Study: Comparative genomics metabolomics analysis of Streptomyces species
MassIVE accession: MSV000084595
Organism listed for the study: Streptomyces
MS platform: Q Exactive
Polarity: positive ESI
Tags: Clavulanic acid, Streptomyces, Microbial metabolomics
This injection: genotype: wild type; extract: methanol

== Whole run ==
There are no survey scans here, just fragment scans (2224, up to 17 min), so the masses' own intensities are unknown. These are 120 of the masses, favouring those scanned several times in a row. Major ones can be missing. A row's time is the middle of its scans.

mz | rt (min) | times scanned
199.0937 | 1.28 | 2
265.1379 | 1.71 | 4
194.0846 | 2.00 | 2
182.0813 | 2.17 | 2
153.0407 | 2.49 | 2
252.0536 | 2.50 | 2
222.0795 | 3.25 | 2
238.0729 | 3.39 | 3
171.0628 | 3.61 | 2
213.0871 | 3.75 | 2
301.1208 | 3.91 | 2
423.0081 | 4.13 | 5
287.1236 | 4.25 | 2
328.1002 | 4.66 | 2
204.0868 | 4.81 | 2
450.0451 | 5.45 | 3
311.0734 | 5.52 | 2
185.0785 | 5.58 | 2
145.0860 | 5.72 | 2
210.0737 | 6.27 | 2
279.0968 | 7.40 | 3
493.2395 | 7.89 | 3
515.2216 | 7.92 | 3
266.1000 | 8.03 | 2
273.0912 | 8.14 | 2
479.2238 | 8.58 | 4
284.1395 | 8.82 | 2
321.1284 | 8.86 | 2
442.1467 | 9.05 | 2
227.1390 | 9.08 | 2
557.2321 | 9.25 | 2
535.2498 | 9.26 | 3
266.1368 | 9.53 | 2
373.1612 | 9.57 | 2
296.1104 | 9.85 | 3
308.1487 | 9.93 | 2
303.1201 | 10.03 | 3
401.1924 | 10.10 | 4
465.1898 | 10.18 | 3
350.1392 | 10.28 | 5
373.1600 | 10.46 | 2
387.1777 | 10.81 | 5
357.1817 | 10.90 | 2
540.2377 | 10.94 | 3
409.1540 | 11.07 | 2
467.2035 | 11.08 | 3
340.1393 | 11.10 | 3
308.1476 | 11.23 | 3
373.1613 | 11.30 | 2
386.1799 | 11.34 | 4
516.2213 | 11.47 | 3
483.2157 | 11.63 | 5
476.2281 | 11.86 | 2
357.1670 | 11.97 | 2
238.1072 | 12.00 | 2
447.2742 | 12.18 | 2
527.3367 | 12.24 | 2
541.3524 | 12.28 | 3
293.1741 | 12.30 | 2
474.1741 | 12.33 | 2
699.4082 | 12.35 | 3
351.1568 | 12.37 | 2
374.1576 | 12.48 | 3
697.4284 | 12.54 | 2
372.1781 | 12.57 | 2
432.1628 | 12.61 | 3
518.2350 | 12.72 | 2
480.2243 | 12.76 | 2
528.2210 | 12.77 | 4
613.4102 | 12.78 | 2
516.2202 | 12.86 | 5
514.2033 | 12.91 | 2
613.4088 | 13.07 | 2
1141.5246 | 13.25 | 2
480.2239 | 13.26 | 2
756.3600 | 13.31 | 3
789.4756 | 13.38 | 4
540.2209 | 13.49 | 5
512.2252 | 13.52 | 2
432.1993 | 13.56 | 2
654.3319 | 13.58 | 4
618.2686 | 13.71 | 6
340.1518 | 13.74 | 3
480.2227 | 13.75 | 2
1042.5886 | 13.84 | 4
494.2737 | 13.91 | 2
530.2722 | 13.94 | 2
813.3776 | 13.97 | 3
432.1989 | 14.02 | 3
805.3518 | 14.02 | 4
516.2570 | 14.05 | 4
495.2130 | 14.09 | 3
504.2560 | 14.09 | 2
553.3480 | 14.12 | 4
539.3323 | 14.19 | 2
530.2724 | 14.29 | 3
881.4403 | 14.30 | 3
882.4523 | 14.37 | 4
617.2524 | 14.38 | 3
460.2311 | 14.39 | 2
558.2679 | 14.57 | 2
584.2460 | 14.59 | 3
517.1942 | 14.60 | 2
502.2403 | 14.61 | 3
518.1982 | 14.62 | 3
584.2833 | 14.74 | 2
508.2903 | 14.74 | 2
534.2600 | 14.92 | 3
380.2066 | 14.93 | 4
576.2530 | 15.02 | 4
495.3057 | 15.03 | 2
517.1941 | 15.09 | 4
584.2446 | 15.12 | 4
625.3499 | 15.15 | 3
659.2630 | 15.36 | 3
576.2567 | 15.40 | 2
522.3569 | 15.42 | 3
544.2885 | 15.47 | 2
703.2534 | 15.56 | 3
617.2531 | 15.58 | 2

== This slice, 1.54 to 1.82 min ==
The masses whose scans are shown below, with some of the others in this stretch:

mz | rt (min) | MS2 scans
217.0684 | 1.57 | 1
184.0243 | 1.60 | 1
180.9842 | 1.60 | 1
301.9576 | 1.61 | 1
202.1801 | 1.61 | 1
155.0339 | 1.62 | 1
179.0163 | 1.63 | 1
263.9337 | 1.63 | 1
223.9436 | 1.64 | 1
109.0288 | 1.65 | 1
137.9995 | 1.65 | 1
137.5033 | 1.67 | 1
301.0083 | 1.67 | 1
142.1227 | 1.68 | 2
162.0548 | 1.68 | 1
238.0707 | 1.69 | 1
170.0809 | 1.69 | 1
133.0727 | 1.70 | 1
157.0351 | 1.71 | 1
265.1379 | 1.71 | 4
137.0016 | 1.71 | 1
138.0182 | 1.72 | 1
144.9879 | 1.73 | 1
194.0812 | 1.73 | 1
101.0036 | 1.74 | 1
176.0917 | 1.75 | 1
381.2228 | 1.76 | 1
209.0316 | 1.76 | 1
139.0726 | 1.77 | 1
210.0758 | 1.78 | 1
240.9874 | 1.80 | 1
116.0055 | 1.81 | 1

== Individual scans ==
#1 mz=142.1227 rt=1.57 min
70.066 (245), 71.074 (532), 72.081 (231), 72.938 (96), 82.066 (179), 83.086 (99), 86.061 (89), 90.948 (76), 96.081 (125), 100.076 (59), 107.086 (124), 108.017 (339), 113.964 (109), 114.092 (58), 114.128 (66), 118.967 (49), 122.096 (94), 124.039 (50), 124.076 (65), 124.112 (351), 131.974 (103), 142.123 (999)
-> Likely formula C8H15NO ([M+H]+, ion C8H16NO+). Estimated probability 0.83.
Peak formulas, by exact mass:
70.066 = C4H8N+ (loss of C4H8O)
72.081 = C4H10N+ (loss of C4H6O)
82.066 = C5H8N+ (loss of C3H8O)
83.086 = C6H11+ (loss of C2H5NO)
86.061 = C4H8NO+ (loss of C4H8)
96.081 = C6H10N+ (loss of C2H6O)
100.076 = C5H10NO+ (loss of C3H6)
107.086 = C8H11+ (loss of H2O + NH3)
114.092 = C6H12NO+ (loss of C2H4)
114.128 = C7H16N+ (loss of CO)
124.112 = C8H14N+ (loss of H2O)
142.123 = C8H16NO+ precursor

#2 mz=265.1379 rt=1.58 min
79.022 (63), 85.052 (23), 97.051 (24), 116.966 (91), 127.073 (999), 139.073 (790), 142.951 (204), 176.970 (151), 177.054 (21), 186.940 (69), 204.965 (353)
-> [M+H]+ of C7H12N12; best candidate, uncertain: Nc1nc(N)nc(NCNc2nc(N)nc(N)n2)n1. A better scan would help confirm this. Estimated probability 0.58.
Possible structures for C7H12N12 [M+H]+ (probability):
Nc1nc(N)nc(NCNc2nc(N)nc(N)n2)n1 58%
other 42%

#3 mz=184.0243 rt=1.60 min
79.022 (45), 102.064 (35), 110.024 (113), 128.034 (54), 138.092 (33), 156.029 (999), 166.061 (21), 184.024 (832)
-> Ion formula probably C7H6NO5+. The call may need more than this one scan. Estimated probability 0.81.
Peak formulas, by exact mass:
110.024 = C5H4NO2+ (loss of C2H2O3)
128.034 = C5H6NO3+ (loss of C2O2)
156.029 = C6H6NO4+ (loss of CO)
184.024 = C7H6NO5+ precursor
Possible structures for C7H5NO5 [M+H]+ (probability):
Chelidamic acid, O=C(O)c1cc(=O)cc(C(=O)O)[nH]1 17%
6-formyloxy-4-oxo-1H-pyridine-2-carboxylic acid, O=COc1cc(=O)cc(C(=O)O)[nH]1 3%
Enaminomycin A, NC1=C(C(=O)O)C(=O)C2OC2C1=O 3%
other 77%

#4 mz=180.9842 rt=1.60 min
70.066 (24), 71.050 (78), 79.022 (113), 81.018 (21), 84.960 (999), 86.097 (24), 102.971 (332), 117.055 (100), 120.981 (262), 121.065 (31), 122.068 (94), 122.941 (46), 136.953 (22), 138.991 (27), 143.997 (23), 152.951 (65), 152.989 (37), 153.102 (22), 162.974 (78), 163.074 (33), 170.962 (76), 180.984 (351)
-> Likely calcium adduct ion: CaC3H9O4S+. Estimated probability 0.82.

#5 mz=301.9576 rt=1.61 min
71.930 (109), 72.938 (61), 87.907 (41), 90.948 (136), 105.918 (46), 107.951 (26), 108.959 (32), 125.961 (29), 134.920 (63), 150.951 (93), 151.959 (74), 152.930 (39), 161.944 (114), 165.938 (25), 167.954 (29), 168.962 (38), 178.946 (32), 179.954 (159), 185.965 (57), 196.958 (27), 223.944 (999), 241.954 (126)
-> Likely inorganic or metal-containing ion. Estimated probability 0.80.

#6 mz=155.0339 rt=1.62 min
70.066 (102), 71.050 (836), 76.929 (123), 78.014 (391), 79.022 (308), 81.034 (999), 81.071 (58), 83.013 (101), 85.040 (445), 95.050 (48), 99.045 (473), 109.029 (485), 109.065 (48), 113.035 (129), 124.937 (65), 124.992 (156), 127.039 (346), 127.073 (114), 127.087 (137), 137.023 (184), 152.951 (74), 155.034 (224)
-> Precursor loses H2O to 137.023, CO to 127.039, CH2O2 to 109.029, C2H2O3 to 81.034. Low-mass fragments fit 127.039 C6H7O3+, 113.035 C4H5N2O2+, 109.029 C6H5O2+, 99.045 C5H7O2+, 85.040 C3H5N2O+, 83.013 C4H3O2+, 81.034 C5H5O+.

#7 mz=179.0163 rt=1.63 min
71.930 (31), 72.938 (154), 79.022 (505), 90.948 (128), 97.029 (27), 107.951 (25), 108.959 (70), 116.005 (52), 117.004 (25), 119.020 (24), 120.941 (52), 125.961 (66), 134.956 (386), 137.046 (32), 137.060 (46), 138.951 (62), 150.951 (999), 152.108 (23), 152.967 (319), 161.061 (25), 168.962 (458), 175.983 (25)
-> Likely inorganic or metal-containing ion. Estimated probability 0.80.

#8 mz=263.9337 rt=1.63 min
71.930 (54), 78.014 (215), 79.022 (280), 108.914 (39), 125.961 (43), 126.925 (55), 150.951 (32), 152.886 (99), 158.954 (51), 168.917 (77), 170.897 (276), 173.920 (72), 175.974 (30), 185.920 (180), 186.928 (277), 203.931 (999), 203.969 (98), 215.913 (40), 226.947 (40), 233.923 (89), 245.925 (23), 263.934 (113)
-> Likely inorganic or metal-containing ion. Estimated probability 0.80.

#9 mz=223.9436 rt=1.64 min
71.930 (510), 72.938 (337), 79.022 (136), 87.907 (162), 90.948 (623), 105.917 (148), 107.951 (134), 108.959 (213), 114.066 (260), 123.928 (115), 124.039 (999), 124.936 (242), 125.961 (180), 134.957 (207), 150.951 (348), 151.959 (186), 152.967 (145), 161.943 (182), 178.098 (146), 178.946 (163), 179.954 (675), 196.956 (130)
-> Likely inorganic or metal-containing ion. Estimated probability 0.80.

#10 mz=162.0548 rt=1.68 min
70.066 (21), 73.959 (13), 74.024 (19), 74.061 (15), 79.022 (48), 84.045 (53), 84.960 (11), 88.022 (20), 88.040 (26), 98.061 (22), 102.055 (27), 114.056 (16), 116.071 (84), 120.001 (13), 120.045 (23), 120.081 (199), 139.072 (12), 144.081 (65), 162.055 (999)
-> Composition C9H8NO2+; not identified further. A better scan would help confirm this.

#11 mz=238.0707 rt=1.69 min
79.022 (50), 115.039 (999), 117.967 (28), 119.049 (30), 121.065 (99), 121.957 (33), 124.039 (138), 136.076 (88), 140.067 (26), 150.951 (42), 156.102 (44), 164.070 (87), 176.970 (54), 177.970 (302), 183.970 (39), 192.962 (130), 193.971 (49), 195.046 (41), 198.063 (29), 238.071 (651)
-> Ion formula probably C11H12NO5+. Estimated probability 0.63.
Peak formulas, by exact mass:
115.039 = C5H7O3+ (loss of C6H5NO2)
121.065 = C8H9O+ (loss of C3H3NO4)
124.039 = C6H6NO2+ (loss of C5H6O3)
136.076 = C8H10NO+ (loss of C3H2O4)
164.070 = C9H10NO2+ (loss of C2H2O3)
238.071 = C11H12NO5+ precursor

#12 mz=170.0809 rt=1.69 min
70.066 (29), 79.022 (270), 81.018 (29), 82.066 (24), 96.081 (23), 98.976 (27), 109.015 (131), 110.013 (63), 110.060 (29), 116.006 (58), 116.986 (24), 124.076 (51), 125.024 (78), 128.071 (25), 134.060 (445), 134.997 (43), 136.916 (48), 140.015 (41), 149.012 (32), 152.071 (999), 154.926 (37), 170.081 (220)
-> Likely formula C8H11NO3 ([M+H]+, ion C8H12NO3+). Estimated probability 0.91.
Peak formulas, by exact mass:
109.015 = C5H3NO2+•
124.076 = C7H10NO+ (loss of CH2O2)
125.024 = C6H5O3+ (loss of C2H7N)
134.060 = C8H8NO+ (loss of 2 H2O)
152.071 = C8H10NO2+ (loss of H2O)
170.081 = C8H12NO3+ precursor
Possible structures for C8H11NO3 [M+H]+ (probability):
pyridoxine, Cc1ncc(CO)c(CO)c1O 34%
1-[3,4-bis(hydroxymethyl)-1H-pyrrol-2-yl]ethanone, CC(=O)c1[nH]cc(CO)c1CO 5%
other 61%

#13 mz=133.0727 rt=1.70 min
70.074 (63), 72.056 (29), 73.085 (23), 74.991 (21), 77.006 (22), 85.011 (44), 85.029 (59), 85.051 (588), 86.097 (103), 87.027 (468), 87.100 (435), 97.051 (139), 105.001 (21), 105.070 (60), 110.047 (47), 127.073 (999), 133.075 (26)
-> Precursor loses 2 H2O to 97.051.

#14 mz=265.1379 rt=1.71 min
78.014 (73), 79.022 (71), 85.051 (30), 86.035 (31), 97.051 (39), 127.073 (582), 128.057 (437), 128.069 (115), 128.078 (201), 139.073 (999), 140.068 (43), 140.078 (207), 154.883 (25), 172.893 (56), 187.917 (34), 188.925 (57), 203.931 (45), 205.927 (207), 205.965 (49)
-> [M+H]+ of C7H12N12; best candidate, uncertain: Nc1nc(N)nc(NCNc2nc(N)nc(N)n2)n1. Estimated probability 0.64.
Possible structures for C7H12N12 [M+H]+ (probability):
Nc1nc(N)nc(NCNc2nc(N)nc(N)n2)n1 64%
other 36%

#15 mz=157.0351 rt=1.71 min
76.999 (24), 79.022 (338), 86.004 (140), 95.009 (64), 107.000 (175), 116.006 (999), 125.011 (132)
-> Ion formula probably C4H13O2S2+. The call may need more than this one scan. Some main peaks are unassigned, so the spectrum may be mixed.

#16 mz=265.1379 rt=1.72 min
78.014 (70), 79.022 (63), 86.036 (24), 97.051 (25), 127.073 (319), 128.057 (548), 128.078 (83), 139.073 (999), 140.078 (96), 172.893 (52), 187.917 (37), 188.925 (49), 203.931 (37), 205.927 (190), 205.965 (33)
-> [M+H]+ of C7H12N12; best candidate, uncertain: Nc1nc(N)nc(NCNc2nc(N)nc(N)n2)n1. Estimated probability 0.62.
Possible structures for C7H12N12 [M+H]+ (probability):
Nc1nc(N)nc(NCNc2nc(N)nc(N)n2)n1 62%
other 38%

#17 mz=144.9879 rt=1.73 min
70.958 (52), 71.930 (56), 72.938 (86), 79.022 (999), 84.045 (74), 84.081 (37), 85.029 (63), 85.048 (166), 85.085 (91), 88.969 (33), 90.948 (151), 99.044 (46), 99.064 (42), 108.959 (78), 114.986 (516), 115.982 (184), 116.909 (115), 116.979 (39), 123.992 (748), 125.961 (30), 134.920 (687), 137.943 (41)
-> Unknown.

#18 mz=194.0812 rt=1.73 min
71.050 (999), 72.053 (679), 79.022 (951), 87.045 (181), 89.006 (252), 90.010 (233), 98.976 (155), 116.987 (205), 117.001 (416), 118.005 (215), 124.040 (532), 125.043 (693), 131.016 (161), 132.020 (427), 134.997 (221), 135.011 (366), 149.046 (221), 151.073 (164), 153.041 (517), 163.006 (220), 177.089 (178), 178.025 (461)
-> Likely formula C10H11NO3 ([M+H]+, ion C10H12NO3+). Some main peaks are unassigned, so the spectrum may be mixed.

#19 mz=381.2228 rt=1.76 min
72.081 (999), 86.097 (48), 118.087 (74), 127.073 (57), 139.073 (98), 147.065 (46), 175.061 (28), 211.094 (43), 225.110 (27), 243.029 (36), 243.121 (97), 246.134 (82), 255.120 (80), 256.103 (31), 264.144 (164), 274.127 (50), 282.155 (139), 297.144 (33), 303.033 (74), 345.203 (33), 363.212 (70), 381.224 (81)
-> Candidate ion formulas, none certain: C16H33N2O8+, score 0.51. The first would be C16H32N2O8 as [M+H]+. If C16H33N2O8+: assigned product ions: 363.212 C16H31N2O7+, 282.155 C11H24NO7+, 264.144 C11H22NO6+, 255.120 C8H19N2O7+, 246.134 C11H20NO5+, 211.094 C6H15N2O6+, 147.065 C6H11O4+, 118.087 C5H12NO2+, 86.097 C5H12N+, 72.081 C4H10N+.

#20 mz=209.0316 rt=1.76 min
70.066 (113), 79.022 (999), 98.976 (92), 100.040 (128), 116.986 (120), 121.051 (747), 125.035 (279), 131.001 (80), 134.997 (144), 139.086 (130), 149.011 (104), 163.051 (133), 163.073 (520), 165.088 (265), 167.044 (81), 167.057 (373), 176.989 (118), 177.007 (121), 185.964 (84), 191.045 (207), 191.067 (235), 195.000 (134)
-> Precursor loses CH4O to 177.007, C2H4O2 to 149.011. Low-mass fragments fit 125.035 C5H5N2O2+, 121.051 C5H5N4+, 100.040 C4H6NO2+, 70.066 C4H8N+.

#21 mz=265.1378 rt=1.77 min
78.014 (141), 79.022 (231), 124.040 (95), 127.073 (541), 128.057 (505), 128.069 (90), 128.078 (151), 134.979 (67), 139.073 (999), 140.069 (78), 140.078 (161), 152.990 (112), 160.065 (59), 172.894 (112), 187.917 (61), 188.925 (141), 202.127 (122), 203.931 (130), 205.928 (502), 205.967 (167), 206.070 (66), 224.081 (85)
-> [M+H]+ of C7H12N12; best candidate, uncertain: Nc1nc(N)nc(NCNc2nc(N)nc(N)n2)n1. Some main peaks are unassigned, so the spectrum may be mixed.

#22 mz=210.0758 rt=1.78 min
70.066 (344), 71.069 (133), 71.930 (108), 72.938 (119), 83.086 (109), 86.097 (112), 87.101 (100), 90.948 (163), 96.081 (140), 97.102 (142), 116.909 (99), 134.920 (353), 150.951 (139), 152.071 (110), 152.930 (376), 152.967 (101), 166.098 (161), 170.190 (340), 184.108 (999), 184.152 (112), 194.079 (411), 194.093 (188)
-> Low-mass fragments fit 152.071 C8H10NO2+, 96.081 C6H10N+, 83.086 C6H11+, 70.066 C4H8N+. Possible markers: 70.066 (proline immonium).

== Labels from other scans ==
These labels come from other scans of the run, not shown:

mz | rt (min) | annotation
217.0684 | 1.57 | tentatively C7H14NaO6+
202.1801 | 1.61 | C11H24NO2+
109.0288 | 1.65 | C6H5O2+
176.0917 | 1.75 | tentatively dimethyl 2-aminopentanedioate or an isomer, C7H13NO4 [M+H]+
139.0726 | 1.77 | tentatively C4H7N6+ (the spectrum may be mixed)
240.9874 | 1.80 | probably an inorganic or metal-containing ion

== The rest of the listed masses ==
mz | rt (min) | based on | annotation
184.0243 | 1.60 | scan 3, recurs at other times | tentatively C7H6NO5+ (perhaps background, or a peak's tail)
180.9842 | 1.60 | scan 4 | probably a calcium adduct ion
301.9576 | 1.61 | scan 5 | probably an inorganic or metal-containing ion
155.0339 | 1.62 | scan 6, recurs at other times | unlabelled (perhaps background, or a peak's tail)
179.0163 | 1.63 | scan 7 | probably an inorganic or metal-containing ion
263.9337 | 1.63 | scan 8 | probably an inorganic or metal-containing ion
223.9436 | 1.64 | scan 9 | probably an inorganic or metal-containing ion
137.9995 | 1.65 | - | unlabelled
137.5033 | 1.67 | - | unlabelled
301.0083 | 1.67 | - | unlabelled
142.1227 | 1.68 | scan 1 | probably C8H15NO [M+H]+
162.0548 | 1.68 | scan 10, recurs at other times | probably C9H8NO2+ (perhaps background, or a peak's tail)
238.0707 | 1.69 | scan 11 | tentatively C11H12NO5+
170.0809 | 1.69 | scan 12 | probably C8H11NO3 [M+H]+
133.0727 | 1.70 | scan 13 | unlabelled
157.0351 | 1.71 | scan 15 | tentatively C4H13O2S2+ (the spectrum may be mixed)
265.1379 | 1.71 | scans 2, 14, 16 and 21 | tentatively Nc1nc(N)nc(NCNc2nc(N)nc(N)n2)n1, C7H12N12 [M+H]+, usually a lab contaminant
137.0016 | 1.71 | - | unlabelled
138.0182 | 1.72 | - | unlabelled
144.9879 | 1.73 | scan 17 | unlabelled
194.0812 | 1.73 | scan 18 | probably C10H11NO3 [M+H]+ (the spectrum may be mixed)
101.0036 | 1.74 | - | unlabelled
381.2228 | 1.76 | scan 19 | unlabelled
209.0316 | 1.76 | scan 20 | unlabelled
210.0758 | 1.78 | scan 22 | unlabelled
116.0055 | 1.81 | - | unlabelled